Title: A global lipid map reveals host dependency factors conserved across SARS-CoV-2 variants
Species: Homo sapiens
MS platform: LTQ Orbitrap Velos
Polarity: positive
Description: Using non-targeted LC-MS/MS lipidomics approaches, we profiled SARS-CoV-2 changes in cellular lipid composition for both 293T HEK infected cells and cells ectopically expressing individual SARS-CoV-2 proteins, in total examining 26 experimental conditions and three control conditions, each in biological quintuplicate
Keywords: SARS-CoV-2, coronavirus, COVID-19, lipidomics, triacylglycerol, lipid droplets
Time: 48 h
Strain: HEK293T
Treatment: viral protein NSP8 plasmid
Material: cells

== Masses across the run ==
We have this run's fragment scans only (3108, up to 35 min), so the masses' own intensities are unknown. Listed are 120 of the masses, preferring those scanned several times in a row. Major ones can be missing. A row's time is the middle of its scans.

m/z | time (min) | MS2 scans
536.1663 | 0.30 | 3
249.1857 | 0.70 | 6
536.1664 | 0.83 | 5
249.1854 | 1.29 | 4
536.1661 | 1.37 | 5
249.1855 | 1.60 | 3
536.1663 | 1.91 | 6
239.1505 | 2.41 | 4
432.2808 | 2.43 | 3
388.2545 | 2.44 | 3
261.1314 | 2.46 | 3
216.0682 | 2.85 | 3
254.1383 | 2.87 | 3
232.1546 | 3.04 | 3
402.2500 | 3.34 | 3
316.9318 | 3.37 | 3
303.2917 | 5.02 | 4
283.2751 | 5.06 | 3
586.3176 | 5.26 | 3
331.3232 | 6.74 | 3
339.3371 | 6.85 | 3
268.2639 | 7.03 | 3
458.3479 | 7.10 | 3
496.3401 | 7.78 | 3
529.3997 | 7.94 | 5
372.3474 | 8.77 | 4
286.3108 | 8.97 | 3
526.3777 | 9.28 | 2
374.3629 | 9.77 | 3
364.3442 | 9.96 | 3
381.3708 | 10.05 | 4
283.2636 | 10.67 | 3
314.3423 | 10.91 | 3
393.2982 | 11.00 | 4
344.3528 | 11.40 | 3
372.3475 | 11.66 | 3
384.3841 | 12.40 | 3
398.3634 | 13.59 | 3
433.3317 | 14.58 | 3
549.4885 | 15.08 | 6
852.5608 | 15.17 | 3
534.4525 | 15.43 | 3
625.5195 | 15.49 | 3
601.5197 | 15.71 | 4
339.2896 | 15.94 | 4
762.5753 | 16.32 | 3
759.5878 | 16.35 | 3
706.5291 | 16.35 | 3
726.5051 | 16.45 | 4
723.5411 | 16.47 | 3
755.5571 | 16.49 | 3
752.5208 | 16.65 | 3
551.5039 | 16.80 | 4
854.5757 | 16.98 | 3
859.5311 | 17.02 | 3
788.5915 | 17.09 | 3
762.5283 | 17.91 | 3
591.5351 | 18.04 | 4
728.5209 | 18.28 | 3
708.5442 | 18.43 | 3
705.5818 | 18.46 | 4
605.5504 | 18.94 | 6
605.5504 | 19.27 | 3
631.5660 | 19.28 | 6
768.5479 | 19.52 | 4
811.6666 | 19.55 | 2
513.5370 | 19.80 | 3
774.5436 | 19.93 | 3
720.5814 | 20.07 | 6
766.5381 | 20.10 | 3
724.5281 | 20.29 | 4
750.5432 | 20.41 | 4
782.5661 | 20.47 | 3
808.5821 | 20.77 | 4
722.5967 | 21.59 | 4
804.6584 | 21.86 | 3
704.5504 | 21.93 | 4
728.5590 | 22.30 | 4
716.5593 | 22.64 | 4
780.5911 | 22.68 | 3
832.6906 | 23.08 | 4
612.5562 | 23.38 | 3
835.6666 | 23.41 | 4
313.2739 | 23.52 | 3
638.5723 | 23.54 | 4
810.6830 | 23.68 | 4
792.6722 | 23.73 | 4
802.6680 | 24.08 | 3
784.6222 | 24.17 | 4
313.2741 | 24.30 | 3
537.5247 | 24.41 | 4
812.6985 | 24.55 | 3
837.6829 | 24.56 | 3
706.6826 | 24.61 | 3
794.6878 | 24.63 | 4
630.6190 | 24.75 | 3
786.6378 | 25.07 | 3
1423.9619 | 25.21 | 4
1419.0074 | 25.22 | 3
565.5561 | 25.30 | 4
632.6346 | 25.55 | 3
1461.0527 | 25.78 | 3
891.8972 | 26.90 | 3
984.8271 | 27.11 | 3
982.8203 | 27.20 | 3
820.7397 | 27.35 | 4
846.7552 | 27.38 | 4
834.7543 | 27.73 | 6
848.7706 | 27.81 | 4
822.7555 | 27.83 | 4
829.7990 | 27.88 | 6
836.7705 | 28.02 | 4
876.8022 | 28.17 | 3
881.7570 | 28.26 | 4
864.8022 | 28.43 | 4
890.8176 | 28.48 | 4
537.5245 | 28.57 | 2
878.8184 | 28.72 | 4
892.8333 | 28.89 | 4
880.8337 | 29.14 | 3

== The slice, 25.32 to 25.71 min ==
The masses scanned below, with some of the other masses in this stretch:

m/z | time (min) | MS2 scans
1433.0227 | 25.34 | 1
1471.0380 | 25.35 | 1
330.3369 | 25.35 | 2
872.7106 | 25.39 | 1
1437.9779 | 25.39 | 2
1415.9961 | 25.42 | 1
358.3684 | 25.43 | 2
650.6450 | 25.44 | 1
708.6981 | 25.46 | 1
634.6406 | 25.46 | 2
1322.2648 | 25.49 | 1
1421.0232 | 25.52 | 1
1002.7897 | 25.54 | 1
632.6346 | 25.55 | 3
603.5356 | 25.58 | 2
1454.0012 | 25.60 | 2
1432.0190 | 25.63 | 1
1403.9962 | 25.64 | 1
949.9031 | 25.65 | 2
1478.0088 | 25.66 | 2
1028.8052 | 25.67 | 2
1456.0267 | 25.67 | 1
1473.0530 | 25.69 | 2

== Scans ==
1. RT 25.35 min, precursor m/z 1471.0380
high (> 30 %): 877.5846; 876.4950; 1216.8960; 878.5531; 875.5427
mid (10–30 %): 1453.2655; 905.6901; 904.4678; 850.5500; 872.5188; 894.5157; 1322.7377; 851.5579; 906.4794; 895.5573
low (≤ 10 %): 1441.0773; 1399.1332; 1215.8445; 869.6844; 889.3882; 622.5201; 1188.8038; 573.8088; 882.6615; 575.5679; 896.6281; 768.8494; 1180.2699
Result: Tentative composition C81H150NO17P2+. Some main peaks are unassigned, so the spectrum may be mixed.

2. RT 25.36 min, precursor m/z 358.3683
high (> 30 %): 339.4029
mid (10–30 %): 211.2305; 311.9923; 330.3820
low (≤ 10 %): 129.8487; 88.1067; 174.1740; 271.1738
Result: Tentative composition C22H48NO2+.

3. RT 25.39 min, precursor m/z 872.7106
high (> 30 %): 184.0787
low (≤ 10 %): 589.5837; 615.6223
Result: Ion formula C50H99NO8P+; adduct and structure open. Some main peaks are unassigned, so the spectrum may be mixed.

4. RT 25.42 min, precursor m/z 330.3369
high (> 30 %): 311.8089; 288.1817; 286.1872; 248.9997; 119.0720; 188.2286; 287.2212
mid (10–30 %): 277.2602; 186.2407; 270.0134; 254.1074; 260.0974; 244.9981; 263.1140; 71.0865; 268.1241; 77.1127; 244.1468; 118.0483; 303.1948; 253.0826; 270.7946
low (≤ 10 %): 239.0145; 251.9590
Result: Tentative composition C20H44NO2+. Some main peaks are unassigned, so the spectrum may be mixed.

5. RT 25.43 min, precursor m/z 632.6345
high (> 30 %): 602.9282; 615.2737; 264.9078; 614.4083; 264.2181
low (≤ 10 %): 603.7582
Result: Ion formula C42H82NO2+; adduct and structure open. A better scan would help confirm this. Some main peaks are unassigned, so the spectrum may be mixed.

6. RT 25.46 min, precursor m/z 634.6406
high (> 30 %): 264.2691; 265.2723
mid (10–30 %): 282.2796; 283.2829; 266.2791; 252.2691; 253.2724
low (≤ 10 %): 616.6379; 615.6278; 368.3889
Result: Reads as inorganic or metal-containing ion. A better scan would help confirm this.

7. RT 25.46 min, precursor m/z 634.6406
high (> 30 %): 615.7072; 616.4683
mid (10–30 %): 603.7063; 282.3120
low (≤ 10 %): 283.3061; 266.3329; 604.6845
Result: Tentative composition C42H82NO2+. The selected precursor is its M+2 isotope peak.

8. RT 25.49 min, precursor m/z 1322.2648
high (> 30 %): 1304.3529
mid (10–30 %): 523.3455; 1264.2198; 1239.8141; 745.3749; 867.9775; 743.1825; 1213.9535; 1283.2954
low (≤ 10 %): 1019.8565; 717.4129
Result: Ion formula C84H166N2NaO6+; adduct and structure open. Another ion of the same compound would help confirm this.

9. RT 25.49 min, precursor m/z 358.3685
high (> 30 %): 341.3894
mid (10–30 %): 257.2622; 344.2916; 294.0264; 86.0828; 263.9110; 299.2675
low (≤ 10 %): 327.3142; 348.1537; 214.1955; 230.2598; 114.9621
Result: Tentative composition C22H48NO2+. Some main peaks are unassigned, so the spectrum may be mixed.

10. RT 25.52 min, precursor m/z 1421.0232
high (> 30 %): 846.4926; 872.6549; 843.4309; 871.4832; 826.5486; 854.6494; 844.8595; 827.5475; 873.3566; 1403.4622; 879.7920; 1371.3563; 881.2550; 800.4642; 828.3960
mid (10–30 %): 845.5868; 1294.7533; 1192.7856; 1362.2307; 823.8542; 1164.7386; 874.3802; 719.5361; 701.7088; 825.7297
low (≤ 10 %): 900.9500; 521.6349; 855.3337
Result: Tentative composition C77H148NO17P2+. A better scan would help confirm this. Some main peaks are unassigned, so the spectrum may be mixed.

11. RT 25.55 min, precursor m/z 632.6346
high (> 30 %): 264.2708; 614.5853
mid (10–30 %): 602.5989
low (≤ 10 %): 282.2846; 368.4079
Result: Reads as inorganic or metal-containing ion. A better scan would help confirm this.

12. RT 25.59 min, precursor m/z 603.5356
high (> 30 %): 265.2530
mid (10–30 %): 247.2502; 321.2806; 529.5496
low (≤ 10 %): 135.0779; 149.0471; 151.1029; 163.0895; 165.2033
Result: Tentative composition C39H71O4+.
Peak formulas, by exact mass:
- 265.2530: C18H33O+

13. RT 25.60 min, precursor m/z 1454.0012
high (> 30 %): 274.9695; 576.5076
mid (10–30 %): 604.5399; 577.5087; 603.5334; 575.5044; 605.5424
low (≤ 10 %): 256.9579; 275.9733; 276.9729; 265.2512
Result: Tentative composition C79H146NaO17P2+. The selected precursor is its M+2 isotope peak.

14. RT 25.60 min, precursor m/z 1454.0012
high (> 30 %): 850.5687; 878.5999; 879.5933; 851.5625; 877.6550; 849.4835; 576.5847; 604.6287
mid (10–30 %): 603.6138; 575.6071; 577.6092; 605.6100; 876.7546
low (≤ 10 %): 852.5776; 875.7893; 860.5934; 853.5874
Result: Tentative composition C79H146NaO17P2+. The selected precursor is its M+2 isotope peak.

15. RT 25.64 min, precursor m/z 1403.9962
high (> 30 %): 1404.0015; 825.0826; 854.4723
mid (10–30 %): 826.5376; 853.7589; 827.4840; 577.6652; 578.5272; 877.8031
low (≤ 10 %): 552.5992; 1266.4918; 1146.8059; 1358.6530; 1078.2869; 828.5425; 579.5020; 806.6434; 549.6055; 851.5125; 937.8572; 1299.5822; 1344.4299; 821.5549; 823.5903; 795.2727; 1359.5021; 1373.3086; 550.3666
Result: Tentative composition C77H145O17P2+. Another ion of the same compound would help confirm this. Some main peaks are unassigned, so the spectrum may be mixed.

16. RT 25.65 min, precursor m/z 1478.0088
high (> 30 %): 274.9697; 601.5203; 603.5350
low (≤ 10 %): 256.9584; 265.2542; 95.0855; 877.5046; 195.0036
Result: Tentatively the lipid CL 72:5 (C81H148O17P2, [M+Na]+).
Peak formulas, by exact mass:
- 95.0855: C7H11+
- 195.0036: C3H9NaO6P+
- 256.9584: C3H8NaO8P2+
- 274.9697: C3H10NaO9P2+

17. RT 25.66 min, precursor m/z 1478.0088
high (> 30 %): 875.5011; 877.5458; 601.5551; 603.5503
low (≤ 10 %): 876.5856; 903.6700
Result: Tentative composition C81H148NaO17P2+. A better scan would help confirm this. Some main peaks are unassigned, so the spectrum may be mixed.

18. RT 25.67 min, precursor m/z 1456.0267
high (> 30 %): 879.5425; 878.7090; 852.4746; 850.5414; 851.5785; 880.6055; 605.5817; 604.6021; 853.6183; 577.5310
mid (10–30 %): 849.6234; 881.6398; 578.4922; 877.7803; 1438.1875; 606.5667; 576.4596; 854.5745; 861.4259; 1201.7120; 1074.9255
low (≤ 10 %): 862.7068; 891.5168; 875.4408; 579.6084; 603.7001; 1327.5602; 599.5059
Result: Elutes with scan 16, and the two masses fit one molecule, C81H148O17P2, as [M+Na]+ there and [M+H]+ here. That would make the ion C81H149O17P2+.

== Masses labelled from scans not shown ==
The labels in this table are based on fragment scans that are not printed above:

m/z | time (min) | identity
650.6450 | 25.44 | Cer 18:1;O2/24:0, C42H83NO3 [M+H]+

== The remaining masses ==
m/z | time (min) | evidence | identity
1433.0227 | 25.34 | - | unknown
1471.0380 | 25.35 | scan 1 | tentatively C81H150NO17P2+ (the spectrum may be mixed)
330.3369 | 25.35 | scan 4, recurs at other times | tentatively C20H44NO2+ (the spectrum may be mixed) (perhaps background, or a peak's tail)
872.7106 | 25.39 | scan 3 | probably C50H99NO8P+ (the spectrum may be mixed)
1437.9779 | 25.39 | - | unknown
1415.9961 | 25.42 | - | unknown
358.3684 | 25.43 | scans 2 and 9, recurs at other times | tentatively C22H48NO2+ (perhaps background, or a peak's tail)
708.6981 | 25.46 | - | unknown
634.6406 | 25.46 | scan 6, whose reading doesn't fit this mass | unknown
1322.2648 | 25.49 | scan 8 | probably C84H166N2NaO6+
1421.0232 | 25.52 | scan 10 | tentatively C77H148NO17P2+ (the spectrum may be mixed)
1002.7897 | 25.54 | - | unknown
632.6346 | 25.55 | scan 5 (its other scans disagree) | probably C42H82NO2+ (the spectrum may be mixed)
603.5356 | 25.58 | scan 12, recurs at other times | tentatively C39H71O4+ (perhaps background, or a peak's tail)
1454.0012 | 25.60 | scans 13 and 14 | perhaps an isotope peak of C79H146NaO17P2+
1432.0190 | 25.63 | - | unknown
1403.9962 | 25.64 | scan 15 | tentatively C77H145O17P2+ (the spectrum may be mixed)
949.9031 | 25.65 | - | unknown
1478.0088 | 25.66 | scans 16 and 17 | tentatively CL 72:5, C81H148O17P2 [M+Na]+
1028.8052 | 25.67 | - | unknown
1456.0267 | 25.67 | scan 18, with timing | probably [M+H]+ of the molecule that gives 1478.0088 (tentatively CL 72:5)
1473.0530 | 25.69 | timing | probably [M+NH4]+ of the molecule that gives 1478.0088 (tentatively CL 72:5)

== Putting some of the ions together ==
- At 25.66 min, 3 masses probably come from one molecule, tentatively CL 72:5 (C81H148O17P2): 1478.0088 [M+Na]+, 1456.0267 [M+H]+ and 1473.0530 [M+NH4]+.